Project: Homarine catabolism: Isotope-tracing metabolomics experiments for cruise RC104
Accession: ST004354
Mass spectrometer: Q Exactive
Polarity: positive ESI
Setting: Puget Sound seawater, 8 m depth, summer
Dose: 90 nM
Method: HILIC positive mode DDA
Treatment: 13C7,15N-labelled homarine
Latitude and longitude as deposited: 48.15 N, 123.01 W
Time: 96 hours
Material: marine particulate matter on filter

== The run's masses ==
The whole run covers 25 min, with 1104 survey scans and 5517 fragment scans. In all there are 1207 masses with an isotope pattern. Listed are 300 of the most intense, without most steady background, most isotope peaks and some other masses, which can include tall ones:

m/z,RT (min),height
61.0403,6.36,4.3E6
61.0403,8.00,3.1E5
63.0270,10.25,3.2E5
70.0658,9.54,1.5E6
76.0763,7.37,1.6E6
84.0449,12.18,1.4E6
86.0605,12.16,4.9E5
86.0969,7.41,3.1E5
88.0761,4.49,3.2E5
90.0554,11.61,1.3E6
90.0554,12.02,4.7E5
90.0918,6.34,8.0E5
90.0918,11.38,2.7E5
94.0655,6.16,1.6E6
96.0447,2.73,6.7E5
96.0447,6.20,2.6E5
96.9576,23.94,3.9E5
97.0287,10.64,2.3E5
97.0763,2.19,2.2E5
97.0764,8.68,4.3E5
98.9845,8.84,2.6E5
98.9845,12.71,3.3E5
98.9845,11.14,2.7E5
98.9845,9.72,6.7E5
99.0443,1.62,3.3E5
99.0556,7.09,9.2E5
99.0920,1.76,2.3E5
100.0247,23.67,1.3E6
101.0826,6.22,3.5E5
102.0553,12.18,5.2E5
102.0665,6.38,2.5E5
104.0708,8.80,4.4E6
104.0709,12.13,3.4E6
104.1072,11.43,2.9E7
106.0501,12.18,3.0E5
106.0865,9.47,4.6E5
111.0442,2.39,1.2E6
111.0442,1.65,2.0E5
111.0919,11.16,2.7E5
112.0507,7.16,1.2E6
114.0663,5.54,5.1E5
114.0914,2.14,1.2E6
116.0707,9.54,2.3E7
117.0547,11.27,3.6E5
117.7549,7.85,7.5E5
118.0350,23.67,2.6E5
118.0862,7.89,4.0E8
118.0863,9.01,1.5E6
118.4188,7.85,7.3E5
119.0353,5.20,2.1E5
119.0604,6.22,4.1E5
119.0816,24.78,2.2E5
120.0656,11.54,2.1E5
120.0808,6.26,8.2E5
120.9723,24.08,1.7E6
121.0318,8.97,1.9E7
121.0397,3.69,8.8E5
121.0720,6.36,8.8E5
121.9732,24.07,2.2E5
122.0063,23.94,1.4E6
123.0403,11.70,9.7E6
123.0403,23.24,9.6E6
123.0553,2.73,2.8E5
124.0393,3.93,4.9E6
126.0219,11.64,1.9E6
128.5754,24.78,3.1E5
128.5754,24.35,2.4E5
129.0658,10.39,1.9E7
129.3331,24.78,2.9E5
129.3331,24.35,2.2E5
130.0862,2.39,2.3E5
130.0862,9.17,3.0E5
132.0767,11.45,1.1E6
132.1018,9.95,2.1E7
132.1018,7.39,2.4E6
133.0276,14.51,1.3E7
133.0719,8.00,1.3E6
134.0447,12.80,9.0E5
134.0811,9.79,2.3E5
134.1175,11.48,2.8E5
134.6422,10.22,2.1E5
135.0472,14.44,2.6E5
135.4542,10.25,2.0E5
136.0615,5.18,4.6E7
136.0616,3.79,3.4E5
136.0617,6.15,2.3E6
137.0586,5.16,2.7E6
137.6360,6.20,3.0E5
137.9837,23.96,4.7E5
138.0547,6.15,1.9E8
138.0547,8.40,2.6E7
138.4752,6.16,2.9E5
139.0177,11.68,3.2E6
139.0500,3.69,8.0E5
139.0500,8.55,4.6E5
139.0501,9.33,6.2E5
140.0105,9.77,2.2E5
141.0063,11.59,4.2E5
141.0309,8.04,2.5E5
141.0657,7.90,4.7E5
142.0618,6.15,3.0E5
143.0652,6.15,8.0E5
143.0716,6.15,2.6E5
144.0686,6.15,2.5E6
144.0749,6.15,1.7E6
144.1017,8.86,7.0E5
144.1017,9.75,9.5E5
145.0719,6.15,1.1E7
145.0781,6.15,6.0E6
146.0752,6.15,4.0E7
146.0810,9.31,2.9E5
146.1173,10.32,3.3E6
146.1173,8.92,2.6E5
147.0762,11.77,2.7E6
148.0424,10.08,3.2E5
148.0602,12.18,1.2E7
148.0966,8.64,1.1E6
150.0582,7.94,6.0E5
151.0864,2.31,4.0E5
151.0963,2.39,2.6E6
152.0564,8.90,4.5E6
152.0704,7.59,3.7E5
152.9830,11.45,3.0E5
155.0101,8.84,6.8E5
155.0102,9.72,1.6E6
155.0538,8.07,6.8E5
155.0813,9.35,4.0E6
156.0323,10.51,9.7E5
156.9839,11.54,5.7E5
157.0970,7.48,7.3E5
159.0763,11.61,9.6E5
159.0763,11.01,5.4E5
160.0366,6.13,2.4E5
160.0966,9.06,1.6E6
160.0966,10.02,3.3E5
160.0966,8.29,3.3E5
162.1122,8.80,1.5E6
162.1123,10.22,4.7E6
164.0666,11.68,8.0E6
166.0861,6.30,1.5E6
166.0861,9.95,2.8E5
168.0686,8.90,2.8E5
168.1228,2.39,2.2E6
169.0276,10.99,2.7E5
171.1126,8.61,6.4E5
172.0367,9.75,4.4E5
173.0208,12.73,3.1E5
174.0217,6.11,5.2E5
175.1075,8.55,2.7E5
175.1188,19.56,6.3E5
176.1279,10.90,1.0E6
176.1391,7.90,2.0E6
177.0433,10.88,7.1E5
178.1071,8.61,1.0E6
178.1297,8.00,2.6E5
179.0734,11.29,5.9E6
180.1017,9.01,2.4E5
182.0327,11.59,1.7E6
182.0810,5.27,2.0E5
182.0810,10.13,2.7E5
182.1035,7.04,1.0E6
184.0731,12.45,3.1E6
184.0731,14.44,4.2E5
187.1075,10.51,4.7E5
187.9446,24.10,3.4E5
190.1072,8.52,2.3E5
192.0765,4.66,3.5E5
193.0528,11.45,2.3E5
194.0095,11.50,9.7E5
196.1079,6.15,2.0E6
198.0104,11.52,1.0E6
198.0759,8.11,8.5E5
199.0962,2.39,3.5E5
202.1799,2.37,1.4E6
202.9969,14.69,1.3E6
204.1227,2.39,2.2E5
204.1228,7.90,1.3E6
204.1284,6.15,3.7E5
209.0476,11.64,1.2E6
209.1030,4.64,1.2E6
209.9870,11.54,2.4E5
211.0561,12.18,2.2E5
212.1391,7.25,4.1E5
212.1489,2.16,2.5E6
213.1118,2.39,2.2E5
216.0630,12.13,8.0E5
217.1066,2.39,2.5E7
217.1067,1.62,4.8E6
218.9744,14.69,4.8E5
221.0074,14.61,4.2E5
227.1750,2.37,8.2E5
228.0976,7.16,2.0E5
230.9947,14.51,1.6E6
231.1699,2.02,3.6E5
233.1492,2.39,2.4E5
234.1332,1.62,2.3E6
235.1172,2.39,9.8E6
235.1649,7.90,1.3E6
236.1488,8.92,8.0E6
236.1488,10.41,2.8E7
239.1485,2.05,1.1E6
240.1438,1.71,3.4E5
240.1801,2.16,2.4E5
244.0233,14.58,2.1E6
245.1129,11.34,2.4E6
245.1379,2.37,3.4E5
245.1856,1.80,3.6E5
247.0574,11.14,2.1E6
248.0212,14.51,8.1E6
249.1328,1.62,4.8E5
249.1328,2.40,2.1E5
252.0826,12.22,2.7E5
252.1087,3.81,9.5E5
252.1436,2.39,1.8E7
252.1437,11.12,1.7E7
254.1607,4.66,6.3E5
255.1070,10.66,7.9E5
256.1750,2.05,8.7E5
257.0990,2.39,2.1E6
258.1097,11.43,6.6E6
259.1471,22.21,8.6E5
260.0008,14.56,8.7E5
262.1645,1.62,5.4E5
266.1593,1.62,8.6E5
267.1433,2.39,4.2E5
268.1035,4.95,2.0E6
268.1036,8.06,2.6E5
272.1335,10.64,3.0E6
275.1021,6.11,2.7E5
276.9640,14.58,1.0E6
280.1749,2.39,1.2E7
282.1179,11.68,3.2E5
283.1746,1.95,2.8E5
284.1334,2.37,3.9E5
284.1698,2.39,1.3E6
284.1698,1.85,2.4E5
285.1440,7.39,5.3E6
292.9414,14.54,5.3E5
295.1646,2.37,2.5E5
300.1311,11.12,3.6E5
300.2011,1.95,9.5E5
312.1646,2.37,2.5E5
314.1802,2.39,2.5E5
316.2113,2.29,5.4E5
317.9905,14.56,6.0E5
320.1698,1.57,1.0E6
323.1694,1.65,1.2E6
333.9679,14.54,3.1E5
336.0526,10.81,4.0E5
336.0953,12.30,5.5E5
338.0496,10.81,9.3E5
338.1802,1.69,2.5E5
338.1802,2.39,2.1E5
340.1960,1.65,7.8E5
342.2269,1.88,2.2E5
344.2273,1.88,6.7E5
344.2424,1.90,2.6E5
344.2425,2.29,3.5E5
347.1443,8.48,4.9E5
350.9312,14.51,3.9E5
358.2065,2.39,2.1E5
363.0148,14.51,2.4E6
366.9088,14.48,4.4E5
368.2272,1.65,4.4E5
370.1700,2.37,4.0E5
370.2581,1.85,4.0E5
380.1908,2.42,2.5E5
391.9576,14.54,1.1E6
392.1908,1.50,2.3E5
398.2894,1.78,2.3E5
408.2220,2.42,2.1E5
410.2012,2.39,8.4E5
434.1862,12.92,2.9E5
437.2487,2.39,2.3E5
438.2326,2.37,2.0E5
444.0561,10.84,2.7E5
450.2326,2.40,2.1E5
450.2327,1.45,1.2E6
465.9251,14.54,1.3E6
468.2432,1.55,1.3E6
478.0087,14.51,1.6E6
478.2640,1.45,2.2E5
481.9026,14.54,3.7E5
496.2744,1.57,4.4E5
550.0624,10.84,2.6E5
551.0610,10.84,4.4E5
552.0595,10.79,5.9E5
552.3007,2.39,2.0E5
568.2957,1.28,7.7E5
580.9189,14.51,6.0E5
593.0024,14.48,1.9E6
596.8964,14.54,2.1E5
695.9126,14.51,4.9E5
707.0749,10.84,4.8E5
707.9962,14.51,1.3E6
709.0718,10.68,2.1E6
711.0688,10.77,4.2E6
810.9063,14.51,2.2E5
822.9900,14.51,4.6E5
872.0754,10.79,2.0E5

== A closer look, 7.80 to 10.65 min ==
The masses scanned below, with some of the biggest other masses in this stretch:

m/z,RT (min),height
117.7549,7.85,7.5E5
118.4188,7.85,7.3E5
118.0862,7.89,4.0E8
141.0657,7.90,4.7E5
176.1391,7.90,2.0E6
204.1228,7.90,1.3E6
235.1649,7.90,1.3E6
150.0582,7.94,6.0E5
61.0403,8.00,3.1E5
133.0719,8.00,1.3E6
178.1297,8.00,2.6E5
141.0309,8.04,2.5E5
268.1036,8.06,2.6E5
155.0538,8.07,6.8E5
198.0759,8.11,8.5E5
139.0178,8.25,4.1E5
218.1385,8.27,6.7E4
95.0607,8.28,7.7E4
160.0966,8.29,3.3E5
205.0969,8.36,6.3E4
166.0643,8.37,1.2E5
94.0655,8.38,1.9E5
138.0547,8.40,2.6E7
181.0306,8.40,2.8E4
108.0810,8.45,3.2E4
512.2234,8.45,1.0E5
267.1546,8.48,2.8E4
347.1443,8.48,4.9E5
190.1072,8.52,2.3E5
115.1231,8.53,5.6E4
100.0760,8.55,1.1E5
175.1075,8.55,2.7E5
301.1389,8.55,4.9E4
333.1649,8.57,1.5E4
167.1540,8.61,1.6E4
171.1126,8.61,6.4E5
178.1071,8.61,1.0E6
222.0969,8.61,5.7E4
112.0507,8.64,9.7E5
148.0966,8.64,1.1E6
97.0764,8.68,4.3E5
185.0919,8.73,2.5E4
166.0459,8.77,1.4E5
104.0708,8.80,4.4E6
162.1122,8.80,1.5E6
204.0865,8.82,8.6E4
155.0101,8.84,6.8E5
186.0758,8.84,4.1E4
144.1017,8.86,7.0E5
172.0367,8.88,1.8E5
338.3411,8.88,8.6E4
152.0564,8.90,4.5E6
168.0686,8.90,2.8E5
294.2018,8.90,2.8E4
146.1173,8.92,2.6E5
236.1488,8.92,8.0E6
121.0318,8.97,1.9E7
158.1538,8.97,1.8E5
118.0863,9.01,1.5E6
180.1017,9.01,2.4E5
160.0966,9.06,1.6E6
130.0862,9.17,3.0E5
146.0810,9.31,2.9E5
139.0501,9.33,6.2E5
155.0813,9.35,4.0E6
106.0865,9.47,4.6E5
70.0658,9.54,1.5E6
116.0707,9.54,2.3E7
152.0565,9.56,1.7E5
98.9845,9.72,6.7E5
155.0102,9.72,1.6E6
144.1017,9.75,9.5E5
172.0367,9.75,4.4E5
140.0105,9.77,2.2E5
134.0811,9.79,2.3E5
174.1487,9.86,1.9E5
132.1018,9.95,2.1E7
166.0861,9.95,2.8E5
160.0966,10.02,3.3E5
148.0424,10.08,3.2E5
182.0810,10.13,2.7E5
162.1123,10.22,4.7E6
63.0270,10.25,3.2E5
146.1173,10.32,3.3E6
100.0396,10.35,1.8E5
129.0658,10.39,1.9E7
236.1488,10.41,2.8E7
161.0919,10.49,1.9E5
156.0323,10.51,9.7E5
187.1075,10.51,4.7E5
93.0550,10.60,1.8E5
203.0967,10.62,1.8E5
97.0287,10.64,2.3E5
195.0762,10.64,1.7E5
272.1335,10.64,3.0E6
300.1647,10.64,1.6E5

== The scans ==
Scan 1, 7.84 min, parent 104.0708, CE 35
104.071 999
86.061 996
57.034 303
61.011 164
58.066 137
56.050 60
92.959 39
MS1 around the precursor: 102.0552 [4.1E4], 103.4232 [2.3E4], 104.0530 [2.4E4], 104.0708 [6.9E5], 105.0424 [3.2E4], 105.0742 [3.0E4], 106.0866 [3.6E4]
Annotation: Tentatively 3-aminoisobutanoic acid, CC(CN)C(=O)O (C4H9NO2, [M+H]+).
Peak formulas, by exact mass: 56.050 = C3H6N+; 57.034 = C3H5O+; 58.066 = C3H8N+; 86.061 = C4H8NO+; 104.071 = precursor
Possible structures for C4H9NO2 [M+H]+ (probability): 3-aminoisobutanoic acid, CC(CN)C(=O)O 0.60; not listed 0.40

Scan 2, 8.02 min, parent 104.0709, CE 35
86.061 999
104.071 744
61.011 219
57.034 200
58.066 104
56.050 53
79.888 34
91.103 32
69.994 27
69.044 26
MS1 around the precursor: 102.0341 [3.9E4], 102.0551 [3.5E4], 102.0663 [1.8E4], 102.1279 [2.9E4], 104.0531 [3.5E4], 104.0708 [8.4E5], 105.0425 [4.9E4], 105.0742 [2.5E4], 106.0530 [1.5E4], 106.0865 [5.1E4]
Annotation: Tentatively 3-aminoisobutanoic acid, CC(CN)C(=O)O (C4H9NO2, [M+H]+).
Peak formulas, by exact mass: 56.050 = C3H6N+; 57.034 = C3H5O+; 58.066 = C3H8N+; 86.061 = C4H8NO+; 104.071 = precursor
Possible structures for C4H9NO2 [M+H]+ (probability): 3-aminoisobutanoic acid, CC(CN)C(=O)O 0.60; not listed 0.40

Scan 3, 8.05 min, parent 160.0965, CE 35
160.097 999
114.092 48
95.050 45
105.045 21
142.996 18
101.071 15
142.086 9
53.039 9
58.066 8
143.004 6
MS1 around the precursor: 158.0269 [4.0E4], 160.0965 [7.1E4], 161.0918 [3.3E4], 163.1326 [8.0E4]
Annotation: Likely formula C7H13NO3 ([M+H]+, ion C7H14NO3+).
Peak formulas, by exact mass: 53.039 = C4H5+; 58.066 = C3H8N+; 95.050 = C6H7O+; 114.092 = C6H12NO+; 142.086 = C7H12NO2+; 160.097 = precursor

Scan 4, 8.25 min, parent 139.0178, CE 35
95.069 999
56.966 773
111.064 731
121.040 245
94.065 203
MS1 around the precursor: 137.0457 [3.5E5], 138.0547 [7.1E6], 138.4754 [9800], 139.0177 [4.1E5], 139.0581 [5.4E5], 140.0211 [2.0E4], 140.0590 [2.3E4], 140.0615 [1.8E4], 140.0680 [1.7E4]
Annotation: Reads as inorganic or metal-containing ion. A better scan would help confirm this. The spectrum may be mixed.

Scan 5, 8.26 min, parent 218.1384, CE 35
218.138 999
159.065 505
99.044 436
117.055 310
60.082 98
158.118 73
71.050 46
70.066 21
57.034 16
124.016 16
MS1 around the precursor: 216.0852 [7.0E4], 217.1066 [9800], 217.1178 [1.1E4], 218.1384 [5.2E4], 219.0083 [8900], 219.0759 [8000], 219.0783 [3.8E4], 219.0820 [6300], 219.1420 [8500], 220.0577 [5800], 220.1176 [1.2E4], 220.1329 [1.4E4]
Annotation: Likely formula C10H20NO4 ([M]+, ion C10H20NO4+).
Peak formulas, by exact mass: 60.082 = C3H10N+; 70.066 = C4H8N+; 71.050 = C4H7O+; 99.044 = C5H7O2+; 117.055 = C5H9O3+; 158.118 = C8H16NO2+; 159.065 = C7H11O4+; 218.138 = precursor

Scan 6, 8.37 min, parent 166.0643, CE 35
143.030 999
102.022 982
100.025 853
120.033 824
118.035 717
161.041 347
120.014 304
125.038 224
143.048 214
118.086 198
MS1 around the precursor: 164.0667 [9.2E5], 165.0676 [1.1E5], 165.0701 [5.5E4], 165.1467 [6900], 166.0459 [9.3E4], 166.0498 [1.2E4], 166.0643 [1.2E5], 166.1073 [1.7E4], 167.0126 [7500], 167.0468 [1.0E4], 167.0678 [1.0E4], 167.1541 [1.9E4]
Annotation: Fragments with one fitting formula: 118.086 C5H12NO2+. The spectrum may be mixed.

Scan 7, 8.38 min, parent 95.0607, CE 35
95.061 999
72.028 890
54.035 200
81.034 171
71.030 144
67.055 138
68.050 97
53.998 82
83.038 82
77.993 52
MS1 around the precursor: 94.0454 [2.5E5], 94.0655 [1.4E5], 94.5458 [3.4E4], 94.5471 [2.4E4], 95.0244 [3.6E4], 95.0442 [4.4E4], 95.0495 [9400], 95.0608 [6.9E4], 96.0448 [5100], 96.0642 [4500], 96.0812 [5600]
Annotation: Fragments with one fitting formula: 68.050 C4H6N+, 67.055 C5H7+. The spectrum may be mixed.

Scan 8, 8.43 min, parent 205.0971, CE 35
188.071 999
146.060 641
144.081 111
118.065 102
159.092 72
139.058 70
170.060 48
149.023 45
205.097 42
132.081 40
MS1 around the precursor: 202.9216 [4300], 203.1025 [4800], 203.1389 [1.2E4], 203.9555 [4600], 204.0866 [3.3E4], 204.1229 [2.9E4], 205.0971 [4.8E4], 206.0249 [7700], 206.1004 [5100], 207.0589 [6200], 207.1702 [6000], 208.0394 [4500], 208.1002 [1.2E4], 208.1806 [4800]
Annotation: Neutral formula C11H12N2O2 ([M+H]+); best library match Tryptophan, SMILES NC(Cc1c[nH]c2ccccc12)C(=O)O. The isomer O=C(O)CNCc1c[nH]c2ccccc12 fits about as well.
Peak formulas, by exact mass: 118.065 = C8H8N+; 132.081 = C9H10N+; 144.081 = C10H10N+; 146.060 = C9H8NO+; 159.092 = C10H11N2+; 170.060 = C11H8NO+; 188.071 = C11H10NO2+; 205.097 = precursor

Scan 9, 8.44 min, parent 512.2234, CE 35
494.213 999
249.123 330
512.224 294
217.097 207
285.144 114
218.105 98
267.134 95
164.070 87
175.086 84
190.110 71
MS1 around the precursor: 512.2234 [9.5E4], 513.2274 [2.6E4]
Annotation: Level 4: C25H30FN7O2S | [M+H]+.
Peak formulas, by exact mass: 164.070 = C9H10NO2+; 175.086 = C10H11N2O+; 217.097 = C12H13N2O2+; 249.123 = C11H15N5O2+•; 267.134 = C14H20FN2S+; 285.144 = C14H22FN2OS+; 494.213 = C25H29FN7OS+; 512.224 = precursor

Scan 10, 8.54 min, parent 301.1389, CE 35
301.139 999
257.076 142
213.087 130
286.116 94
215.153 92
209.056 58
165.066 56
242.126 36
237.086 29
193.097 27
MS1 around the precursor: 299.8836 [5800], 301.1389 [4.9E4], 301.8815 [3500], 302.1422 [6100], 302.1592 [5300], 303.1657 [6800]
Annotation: Likely formula C13H20N2O6 ([M+H]+, ion C13H21N2O6+).

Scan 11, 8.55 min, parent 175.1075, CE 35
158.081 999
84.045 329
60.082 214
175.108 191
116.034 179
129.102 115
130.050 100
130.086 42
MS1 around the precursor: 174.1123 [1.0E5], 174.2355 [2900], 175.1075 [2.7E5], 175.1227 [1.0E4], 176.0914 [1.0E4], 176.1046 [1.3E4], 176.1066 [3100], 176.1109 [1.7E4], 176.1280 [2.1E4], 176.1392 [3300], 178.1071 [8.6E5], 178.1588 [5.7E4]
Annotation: Likely formula C7H14N2O3 ([M+H]+, ion C7H15N2O3+).
Peak formulas, by exact mass: 60.082 = C3H10N+; 84.045 = C4H6NO+; 116.034 = C4H6NO3+; 129.102 = C6H13N2O+; 130.050 = C5H8NO3+; 130.086 = C6H12NO2+; 158.081 = C7H12NO3+; 175.108 = precursor
Possible structures for C7H14N2O3 [M+H]+ (probability): 4-amino-4-oxo-2-(propylamino)butanoic acid, CCCNC(CC(N)=O)C(=O)O 0.07; Theanine, CCNC(=O)CCC(N)C(=O)O 0.07; not listed 0.86

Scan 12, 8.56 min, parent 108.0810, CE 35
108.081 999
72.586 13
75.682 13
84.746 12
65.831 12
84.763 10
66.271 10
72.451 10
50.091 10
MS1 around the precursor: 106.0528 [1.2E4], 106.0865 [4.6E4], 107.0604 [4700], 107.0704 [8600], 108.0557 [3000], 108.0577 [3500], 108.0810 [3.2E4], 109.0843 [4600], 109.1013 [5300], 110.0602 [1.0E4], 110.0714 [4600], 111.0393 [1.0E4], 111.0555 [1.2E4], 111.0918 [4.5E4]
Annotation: Best ion formula, uncertain: C7H10N+. Possibly formed in the source.

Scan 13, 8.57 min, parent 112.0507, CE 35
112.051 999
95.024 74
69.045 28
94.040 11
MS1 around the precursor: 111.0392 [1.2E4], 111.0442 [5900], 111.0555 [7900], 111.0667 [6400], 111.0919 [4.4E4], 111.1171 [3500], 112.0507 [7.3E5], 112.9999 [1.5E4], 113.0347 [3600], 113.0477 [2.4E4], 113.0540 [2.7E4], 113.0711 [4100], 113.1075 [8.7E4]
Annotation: [M+H]+ of C4H5N3O; probably Cytosine, N=c1ccnc(O)[nH]1 or a near isomer.
Peak formulas, by exact mass: 69.045 = C3H5N2+; 94.040 = C4H4N3+; 95.024 = C4H3N2O+; 112.051 = precursor
Possible structures for C4H5N3O [M+H]+ (probability): Cytosine, N=c1ccnc(O)[nH]1 0.45; not listed 0.55

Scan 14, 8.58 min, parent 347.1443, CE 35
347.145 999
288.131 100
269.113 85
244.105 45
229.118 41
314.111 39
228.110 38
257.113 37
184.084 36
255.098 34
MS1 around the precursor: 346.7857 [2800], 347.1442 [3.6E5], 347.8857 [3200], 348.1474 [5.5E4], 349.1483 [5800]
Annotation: Likely formula C14H22N2O8 ([M+H]+, ion C14H23N2O8+).
Peak formulas, by exact mass: 184.084 = C8H12N2O3+•; 228.110 = C10H16N2O4+•; 229.118 = C10H17N2O4+; 244.105 = C10H16N2O5+•; 255.098 = C11H15N2O5+; 257.113 = C11H17N2O5+; 269.113 = C12H17N2O5+; 288.131 = C12H20N2O6+•; 314.111 = C13H18N2O7+•; 347.145 = precursor
Possible structures for C14H22N2O8 [M+H]+ (probability): Porphyra-334, COC1=C(NC(C(=O)O)C(C)O)CC(O)(CO)CC1=NCC(=O)O 0.12; not listed 0.88

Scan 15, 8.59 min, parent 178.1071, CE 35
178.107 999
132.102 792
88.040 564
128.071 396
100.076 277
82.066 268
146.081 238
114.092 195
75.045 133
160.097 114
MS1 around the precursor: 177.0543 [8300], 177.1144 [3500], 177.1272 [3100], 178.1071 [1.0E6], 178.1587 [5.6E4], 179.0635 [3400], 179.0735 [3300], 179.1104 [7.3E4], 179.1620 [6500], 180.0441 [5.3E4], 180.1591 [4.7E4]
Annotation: Likely formula C7H15NO4 ([M+H]+, ion C7H16NO4+).
Peak formulas, by exact mass: 75.045 = C3H7O2+; 82.066 = C5H8N+; 88.040 = C3H6NO2+; 100.076 = C5H10NO+; 114.092 = C6H12NO+; 128.071 = C6H10NO2+; 132.102 = C6H14NO2+; 146.081 = C6H12NO3+; 160.097 = C7H14NO3+; 178.107 = precursor

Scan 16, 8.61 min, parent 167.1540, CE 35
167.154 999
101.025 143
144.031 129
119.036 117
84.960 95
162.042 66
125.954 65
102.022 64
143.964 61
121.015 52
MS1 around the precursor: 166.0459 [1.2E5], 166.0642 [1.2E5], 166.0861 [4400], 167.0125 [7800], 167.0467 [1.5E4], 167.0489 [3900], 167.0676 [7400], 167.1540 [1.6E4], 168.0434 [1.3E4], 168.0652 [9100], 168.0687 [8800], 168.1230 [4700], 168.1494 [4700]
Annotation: Composition C10H19N2+; not identified further. A better scan would help confirm this. The spectrum may be mixed.

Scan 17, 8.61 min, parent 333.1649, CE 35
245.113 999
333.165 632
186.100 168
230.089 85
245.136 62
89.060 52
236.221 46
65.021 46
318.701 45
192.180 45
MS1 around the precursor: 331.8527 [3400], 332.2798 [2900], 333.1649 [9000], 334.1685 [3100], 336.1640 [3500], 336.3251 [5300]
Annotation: Fragments with one fitting formula: 89.060 C4H9O2+. Candidate ion formulas, none certain: C14H25N2O7+ 0.20.

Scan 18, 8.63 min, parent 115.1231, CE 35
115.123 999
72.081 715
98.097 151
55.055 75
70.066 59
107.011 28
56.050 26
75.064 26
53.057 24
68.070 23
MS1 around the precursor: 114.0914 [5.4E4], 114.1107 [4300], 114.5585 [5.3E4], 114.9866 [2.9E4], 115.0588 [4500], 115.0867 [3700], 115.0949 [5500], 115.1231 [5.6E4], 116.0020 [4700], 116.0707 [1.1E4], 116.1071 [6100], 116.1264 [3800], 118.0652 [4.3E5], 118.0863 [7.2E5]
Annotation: Likely formula C6H14N2 ([M+H]+, ion C6H15N2+).
Peak formulas, by exact mass: 55.055 = C4H7+; 70.066 = C4H8N+; 72.081 = C4H10N+; 98.097 = C6H12N+; 115.123 = precursor
Possible structures for C6H14N2 [M+H]+ (probability): 2,4,5-trimethylimidazolidine, CC1NC(C)C(C)N1 0.05; 2-methyl-1,3-diazepane, CC1NCCCCN1 0.04; N'-ethenylbutane-1,4-diamine, C=CNCCCCN 0.04; 2-(aziridin-1-yl)-2-methylpropan-1-amine, CC(C)(CN)N1CC1 0.03; not listed 0.84

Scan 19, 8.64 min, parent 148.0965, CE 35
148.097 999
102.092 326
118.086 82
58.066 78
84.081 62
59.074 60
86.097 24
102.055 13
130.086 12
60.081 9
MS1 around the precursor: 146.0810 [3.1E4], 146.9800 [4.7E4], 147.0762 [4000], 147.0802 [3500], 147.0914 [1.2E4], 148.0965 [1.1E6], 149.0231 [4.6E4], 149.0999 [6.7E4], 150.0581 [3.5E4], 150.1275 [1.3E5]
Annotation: Composition C6H14NO3+; not identified further. Likely class: Carboxylic acids and derivatives.
Peak formulas, by exact mass: 58.066 = C3H8N+; 84.081 = C5H10N+; 86.097 = C5H12N+; 102.092 = C5H12NO+; 118.086 = C5H12NO2+; 148.097 = precursor

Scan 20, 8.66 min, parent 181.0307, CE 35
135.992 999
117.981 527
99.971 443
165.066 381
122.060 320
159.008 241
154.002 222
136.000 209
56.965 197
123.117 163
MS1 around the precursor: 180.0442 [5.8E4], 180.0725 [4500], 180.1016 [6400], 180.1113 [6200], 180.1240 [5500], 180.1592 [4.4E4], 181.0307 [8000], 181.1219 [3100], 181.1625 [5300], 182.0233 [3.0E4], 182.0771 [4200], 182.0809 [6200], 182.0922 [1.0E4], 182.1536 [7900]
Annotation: Not annotated. The spectrum may be mixed.

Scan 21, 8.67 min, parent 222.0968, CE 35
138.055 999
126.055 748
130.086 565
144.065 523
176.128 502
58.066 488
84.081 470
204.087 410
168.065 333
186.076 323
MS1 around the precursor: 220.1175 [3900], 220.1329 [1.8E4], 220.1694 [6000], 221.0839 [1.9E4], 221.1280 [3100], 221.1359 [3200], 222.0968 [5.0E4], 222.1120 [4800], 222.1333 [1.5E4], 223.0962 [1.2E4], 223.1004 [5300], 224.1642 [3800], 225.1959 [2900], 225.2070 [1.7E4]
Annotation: Tentatively N-acetylglucosamine, CC(=O)NC1C(O)OC(CO)C(O)C1O or a related isomer (C8H15NO6, [M+H]+).
Peak formulas, by exact mass: 58.066 = C3H8N+; 84.081 = C5H10N+; 126.055 = C6H8NO2+; 130.086 = C6H12NO2+; 138.055 = C7H8NO2+; 144.065 = C6H10NO3+; 168.065 = C8H10NO3+; 186.076 = C8H12NO4+; 204.087 = C8H14NO5+
Possible structures for C8H15NO6 [M+H]+ (probability): N-acetylglucosamine, CC(=O)NC1C(O)OC(CO)C(O)C1O 0.15; N-Acetyl-D-Mannosamine, CC(=O)NC(C=O)C(O)C(O)C(O)CO 0.11; CC(=O)NC1C(O)C(O)COC1(O)CO 0.04; CC(=O)NC1C(O)C(O)OC(CO)C1O 0.04; not listed 0.66

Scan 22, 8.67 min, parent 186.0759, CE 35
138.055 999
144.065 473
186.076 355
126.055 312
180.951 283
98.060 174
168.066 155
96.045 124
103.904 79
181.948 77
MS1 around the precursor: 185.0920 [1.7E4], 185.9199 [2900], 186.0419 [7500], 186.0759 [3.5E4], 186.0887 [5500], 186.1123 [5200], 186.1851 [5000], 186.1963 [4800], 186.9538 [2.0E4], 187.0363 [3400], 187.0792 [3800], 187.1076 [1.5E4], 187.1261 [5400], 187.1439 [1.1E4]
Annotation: Composition C8H12NO4+; not identified further.
Peak formulas, by exact mass: 96.045 = C5H6NO+; 98.060 = C5H8NO+; 126.055 = C6H8NO2+; 138.055 = C7H8NO2+; 144.065 = C6H10NO3+; 168.066 = C8H10NO3+; 186.076 = precursor

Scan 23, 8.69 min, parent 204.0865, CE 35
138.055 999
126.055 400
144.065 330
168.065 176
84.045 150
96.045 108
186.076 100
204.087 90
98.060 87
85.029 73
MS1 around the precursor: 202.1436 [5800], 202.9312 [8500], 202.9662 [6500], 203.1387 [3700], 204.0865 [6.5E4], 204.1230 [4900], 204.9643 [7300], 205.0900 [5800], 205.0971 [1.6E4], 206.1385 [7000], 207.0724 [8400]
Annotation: Composition C8H14NO5+; not identified further.
Peak formulas, by exact mass: 84.045 = C4H6NO+; 85.029 = C4H5O2+; 96.045 = C5H6NO+; 98.060 = C5H8NO+; 126.055 = C6H8NO2+; 138.055 = C7H8NO2+; 144.065 = C6H10NO3+; 168.065 = C8H10NO3+; 186.076 = C8H12NO4+; 204.087 = precursor

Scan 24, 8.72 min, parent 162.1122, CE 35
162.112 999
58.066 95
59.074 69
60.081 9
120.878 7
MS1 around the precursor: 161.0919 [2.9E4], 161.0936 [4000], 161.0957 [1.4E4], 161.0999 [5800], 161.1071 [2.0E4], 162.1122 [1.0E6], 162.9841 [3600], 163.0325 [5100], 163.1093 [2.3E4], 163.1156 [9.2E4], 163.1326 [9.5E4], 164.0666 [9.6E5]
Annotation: Composition C7H16NO3+; not identified further.
Peak formulas, by exact mass: 58.066 = C3H8N+; 60.081 = C3H10N+; 162.112 = precursor

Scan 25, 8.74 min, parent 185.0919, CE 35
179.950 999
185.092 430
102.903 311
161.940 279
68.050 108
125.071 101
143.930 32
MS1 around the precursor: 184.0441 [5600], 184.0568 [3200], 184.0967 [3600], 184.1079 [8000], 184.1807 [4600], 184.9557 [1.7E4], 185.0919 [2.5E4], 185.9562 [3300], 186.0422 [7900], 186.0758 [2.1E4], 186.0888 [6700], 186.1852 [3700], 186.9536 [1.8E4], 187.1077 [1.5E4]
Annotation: Composition C8H13N2O3+; not identified further. A better scan would help confirm this. Some main peaks are unassigned, so the spectrum may be mixed.

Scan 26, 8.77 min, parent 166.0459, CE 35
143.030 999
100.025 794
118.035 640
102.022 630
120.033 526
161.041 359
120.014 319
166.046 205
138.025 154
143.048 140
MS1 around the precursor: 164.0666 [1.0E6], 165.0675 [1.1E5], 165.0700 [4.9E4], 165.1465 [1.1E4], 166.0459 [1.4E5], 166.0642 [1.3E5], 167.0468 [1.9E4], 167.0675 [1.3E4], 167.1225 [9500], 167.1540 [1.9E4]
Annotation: Reads as magnesium adduct ion (MgC5H8N3O2+). The spectrum may be mixed.

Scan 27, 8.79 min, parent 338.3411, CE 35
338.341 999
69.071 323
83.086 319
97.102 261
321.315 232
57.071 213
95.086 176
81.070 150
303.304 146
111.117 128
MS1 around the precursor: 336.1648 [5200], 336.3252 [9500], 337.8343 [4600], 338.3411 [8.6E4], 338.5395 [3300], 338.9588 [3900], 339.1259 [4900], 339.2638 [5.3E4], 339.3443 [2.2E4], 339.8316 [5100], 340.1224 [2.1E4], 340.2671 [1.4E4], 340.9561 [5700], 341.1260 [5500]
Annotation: Likely formula C22H43NO ([M+H]+, ion C22H44NO+).
Peak formulas, by exact mass: 57.071 = C4H9+; 69.071 = C5H9+; 81.070 = C6H9+; 83.086 = C6H11+; 95.086 = C7H11+; 97.102 = C7H13+; 111.117 = C8H15+; 321.315 = C22H41O+; 338.341 = precursor

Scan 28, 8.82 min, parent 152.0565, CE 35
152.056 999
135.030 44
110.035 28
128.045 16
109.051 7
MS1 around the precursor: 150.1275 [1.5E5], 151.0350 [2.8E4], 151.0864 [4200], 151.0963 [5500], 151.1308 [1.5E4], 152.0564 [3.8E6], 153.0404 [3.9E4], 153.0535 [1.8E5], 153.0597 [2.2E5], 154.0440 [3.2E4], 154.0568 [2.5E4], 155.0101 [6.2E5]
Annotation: Composition C5H6N5O+; not identified further.
Peak formulas, by exact mass: 109.051 = C4H5N4+; 110.035 = C4H4N3O+; 135.030 = C5H3N4O+; 152.056 = precursor

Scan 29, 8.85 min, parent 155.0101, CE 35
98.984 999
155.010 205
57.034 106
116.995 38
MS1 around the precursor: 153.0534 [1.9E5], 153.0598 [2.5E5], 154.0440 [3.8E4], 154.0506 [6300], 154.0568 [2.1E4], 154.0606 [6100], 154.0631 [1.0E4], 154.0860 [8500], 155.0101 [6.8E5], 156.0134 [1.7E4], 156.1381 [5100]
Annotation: Composition C3H8O5P+; not identified further.
Peak formulas, by exact mass: 57.034 = C3H5O+; 98.984 = H4O4P+; 155.010 = precursor

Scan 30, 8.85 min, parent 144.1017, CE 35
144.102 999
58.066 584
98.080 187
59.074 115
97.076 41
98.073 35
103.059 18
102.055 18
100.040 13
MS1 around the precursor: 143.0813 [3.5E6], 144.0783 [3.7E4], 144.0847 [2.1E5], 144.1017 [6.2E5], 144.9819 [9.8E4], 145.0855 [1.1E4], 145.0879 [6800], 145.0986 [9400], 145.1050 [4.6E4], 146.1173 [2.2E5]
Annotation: Composition C7H14NO2+; not identified further.
Peak formulas, by exact mass: 58.066 = C3H8N+; 144.102 = precursor
Possible structures for C7H14NO2 [M]+ (probability): trimethyl-(2-oxooxolan-3-yl)azanium, C[N+](C)(C)C1CCOC1=O 0.15; 4-(trimethylammonio)but-2-enoate, C[N+](C)(C)CC=CC(=O)O 0.07; not listed 0.78

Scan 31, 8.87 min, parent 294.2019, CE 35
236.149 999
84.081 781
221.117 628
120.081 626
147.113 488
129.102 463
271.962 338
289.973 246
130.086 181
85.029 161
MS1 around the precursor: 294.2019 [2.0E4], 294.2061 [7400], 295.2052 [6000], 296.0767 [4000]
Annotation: Fragments with one fitting formula: 147.113 C6H15N2O2+, 129.102 C6H13N2O+, 120.081 C8H10N+, 85.029 C4H5O2+, 84.081 C5H10N+.

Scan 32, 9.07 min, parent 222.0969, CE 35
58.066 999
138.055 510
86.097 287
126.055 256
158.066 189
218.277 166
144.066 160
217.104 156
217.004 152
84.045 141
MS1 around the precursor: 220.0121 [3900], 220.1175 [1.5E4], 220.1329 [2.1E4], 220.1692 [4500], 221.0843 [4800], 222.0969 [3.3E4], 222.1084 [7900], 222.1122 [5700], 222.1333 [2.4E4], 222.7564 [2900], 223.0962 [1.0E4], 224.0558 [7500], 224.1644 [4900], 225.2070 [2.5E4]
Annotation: Likely formula C8H15NO6 ([M+H]+, ion C8H16NO6+).
Peak formulas, by exact mass: 58.066 = C3H8N+; 84.045 = C4H6NO+; 86.097 = C5H12N+; 126.055 = C6H8NO2+; 138.055 = C7H8NO2+; 144.066 = C6H10NO3+
Possible structures for C8H15NO6 [M+H]+ (probability): N-acetylglucosamine, CC(=O)NC1C(O)OC(CO)C(O)C1O 0.10; N-Acetyl-D-Mannosamine, CC(=O)NC(C=O)C(O)C(O)C(O)CO 0.06; not listed 0.84

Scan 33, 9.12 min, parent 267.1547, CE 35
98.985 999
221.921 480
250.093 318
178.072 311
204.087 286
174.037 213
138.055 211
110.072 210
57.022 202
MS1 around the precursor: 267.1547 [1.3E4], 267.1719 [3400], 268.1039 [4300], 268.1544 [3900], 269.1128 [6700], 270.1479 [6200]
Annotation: Composition C10H23N2O6+; not identified further. A better scan would help confirm this. Some main peaks are unassigned, so the spectrum may be mixed.

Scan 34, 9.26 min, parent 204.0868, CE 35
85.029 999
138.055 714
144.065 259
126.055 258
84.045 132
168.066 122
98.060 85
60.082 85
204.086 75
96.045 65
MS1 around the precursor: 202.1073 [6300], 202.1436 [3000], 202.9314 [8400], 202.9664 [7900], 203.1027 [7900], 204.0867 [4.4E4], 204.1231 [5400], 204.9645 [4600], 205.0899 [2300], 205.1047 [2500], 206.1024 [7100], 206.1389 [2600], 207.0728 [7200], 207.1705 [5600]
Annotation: Tentatively N-acetylglucosamine, CC(=O)NC1C(O)OC(CO)C(O)C1O (C8H15NO6, [M+H-H2O]+).
Peak formulas, by exact mass: 60.082 = C3H10N+; 84.045 = C4H6NO+; 85.029 = C4H5O2+; 96.045 = C5H6NO+; 98.060 = C5H8NO+; 126.055 = C6H8NO2+; 138.055 = C7H8NO2+; 144.065 = C6H10NO3+; 168.066 = C8H10NO3+; 204.086 = precursor
Possible structures (probability): N-acetylglucosamine, CC(=O)NC1C(O)OC(CO)C(O)C1O as [M+H-H2O]+ 0.57; N-Acetyl-glucopyranosylamine, CC(=O)NC1OC(CO)C(O)C(O)C1O as [M+H-H2O]+ 0.09; CC1=NC2C(O1)OC(CO)C(O)C2O as [M+H]+ 0.03; not listed 0.31

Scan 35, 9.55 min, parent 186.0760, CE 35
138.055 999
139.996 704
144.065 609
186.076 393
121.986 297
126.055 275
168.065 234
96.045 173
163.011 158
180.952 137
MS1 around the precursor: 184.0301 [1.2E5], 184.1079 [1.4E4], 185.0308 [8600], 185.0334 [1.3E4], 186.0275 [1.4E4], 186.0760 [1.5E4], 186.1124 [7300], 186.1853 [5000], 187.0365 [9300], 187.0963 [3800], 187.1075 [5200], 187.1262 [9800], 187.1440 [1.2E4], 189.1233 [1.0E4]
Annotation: This mass peaks at the same time as that of scan 34, and together they fit one molecule, C8H15NO6, as [M+H-H2O]+ there and [M+H-2H2O]+ here. Tentatively N-acetylglucosamine, CC(=O)NC1C(O)OC(CO)C(O)C1O or a related isomer (C8H15NO6, [M+H-2H2O]+). The spectrum may be mixed.
Peak formulas, by exact mass: 96.045 = C5H6NO+; 126.055 = C6H8NO2+; 138.055 = C7H8NO2+; 144.065 = C6H10NO3+; 168.065 = C8H10NO3+; 186.076 = precursor
Possible structures (probability): N-acetylglucosamine, CC(=O)NC1C(O)OC(CO)C(O)C1O as [M+H-2H2O]+ 0.50; CC(=O)NC1=CC(O)C(CO)OC1O as [M+H-H2O]+ 0.13; CC(=O)NC1C2OCC(O2)C(O)C1O as [M+H-H2O]+ 0.11; 2-Acetamidoglucal, CC(=O)NC1=COC(CO)C(O)C1O as [M+H-H2O]+ 0.06; not listed 0.20

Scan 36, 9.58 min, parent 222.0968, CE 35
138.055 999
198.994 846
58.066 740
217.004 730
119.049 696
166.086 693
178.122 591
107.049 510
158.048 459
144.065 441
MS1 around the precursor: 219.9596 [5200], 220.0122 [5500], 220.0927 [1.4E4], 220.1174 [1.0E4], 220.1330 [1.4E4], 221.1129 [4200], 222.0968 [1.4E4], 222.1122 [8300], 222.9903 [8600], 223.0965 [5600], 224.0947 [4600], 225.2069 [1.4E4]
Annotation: Tentatively N-acetylglucosamine, CC(=O)NC1C(O)OC(CO)C(O)C1O or a related isomer (C8H15NO6, [M+H]+).

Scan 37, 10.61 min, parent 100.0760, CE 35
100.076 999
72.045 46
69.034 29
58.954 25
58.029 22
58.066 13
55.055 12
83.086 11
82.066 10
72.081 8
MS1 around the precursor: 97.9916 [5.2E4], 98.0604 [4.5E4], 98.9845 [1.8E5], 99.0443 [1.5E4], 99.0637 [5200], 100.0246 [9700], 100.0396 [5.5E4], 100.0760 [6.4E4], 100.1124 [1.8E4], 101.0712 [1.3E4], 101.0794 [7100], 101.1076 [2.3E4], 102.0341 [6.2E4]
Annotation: Composition C5H10NO+; not identified further.
Peak formulas, by exact mass: 55.055 = C4H7+; 58.029 = C2H4NO+; 58.066 = C3H8N+; 69.034 = C4H5O+; 72.045 = C3H6NO+; 72.081 = C4H10N+; 82.066 = C5H8N+; 100.076 = precursor

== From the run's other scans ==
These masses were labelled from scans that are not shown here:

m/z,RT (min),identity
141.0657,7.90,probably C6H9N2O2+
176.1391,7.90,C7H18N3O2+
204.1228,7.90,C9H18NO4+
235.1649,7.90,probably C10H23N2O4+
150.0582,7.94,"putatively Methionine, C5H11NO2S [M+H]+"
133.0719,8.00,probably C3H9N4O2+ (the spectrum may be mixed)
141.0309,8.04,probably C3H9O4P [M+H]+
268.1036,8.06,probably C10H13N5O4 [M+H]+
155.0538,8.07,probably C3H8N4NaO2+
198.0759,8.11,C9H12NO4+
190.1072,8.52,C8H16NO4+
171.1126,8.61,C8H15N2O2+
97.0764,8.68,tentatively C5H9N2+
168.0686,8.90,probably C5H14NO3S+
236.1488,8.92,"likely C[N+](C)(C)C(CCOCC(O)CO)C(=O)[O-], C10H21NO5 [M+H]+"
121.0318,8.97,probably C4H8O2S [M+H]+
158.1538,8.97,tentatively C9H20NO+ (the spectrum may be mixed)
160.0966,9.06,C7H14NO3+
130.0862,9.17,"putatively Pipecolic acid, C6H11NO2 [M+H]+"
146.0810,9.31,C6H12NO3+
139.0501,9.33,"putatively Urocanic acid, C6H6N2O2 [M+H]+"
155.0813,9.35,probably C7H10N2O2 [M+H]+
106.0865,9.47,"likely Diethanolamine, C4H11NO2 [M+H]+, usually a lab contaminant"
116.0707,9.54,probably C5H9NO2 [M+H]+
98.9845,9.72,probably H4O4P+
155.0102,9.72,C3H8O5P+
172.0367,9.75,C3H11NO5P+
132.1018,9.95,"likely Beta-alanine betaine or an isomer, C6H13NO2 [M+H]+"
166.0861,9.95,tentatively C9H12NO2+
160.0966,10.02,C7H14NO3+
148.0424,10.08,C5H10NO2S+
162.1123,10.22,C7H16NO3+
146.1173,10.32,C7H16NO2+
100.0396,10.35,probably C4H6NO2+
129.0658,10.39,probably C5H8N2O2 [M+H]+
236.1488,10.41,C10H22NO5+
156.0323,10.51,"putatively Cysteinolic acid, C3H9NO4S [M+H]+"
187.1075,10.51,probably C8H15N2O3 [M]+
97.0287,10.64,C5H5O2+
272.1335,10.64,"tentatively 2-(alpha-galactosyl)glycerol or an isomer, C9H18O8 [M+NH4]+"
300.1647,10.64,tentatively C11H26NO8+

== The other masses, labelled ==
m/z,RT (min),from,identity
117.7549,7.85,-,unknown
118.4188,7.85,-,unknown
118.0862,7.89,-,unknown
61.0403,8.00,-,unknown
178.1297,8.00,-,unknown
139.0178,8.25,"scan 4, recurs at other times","probably an inorganic or metal-containing ion (perhaps background, or a peak's tail)"
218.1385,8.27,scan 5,probably C10H20NO4 [M]+
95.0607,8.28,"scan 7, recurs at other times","unknown (perhaps background, or a peak's tail)"
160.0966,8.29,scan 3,probably C7H13NO3 [M+H]+
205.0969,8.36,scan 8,"putatively Tryptophan or an isomer, C11H12N2O2 [M+H]+"
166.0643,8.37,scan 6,unknown
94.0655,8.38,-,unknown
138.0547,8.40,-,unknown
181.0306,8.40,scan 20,unknown
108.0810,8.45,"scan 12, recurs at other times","tentatively C7H10N+ (perhaps background, or a peak's tail)"
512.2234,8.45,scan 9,probably C25H30FN7O2S [M+H]+
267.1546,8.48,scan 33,probably C10H23N2O6+ (the spectrum may be mixed)
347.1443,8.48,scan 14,probably C14H22N2O8 [M+H]+
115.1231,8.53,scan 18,probably C6H14N2 [M+H]+
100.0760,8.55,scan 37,C5H10NO+
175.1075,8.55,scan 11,probably C7H14N2O3 [M+H]+
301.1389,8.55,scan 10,probably C13H20N2O6 [M+H]+
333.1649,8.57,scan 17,unknown
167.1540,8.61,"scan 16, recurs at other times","probably C10H19N2+ (the spectrum may be mixed) (perhaps background, or a peak's tail)"
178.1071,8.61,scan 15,probably C7H15NO4 [M+H]+
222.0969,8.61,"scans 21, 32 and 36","tentatively N-acetylglucosamine or an isomer, C8H15NO6 [M+H]+"
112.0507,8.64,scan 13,"likely Cytosine or an isomer, C4H5N3O [M+H]+"
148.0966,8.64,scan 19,C6H14NO3+
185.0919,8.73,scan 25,probably C8H13N2O3+ (the spectrum may be mixed)
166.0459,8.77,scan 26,probably a magnesium adduct ion
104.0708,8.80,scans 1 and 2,"tentatively 3-aminoisobutanoic acid, C4H9NO2 [M+H]+"
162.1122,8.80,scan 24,C7H16NO3+
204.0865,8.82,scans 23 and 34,"tentatively N-acetylglucosamine, C8H15NO6 [M+H-H2O]+"
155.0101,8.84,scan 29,C3H8O5P+
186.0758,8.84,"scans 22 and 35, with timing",probably [M+H-2H2O]+ of the molecule that gives 204.0865 (tentatively N-acetylglucosamine)
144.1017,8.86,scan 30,C7H14NO2+
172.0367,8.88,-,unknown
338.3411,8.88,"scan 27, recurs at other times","probably C22H43NO [M+H]+ (perhaps background, or a peak's tail)"
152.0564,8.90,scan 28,C5H6N5O+
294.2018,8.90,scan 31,unknown
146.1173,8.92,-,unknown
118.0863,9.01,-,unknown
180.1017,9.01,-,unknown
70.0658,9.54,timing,"probably [M+H-2H2O]+ of the molecule that gives 106.0865 (likely Diethanolamine), usually a lab contaminant"
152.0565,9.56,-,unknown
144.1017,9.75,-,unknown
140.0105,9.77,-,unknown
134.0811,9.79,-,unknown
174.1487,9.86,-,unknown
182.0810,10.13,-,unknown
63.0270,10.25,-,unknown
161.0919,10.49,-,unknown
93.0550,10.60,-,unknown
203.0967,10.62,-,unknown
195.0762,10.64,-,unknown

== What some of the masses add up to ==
- At 8.82 min, 2 masses probably come from one molecule, tentatively N-acetylglucosamine (C8H15NO6): 204.0865 [M+H-H2O]+ and 186.0758 [M+H-2H2O]+.
- At 9.47 min, 2 masses probably come from one molecule, likely Diethanolamine (C4H11NO2), usually a lab contaminant: 106.0865 [M+H]+ and 70.0658 [M+H-2H2O]+.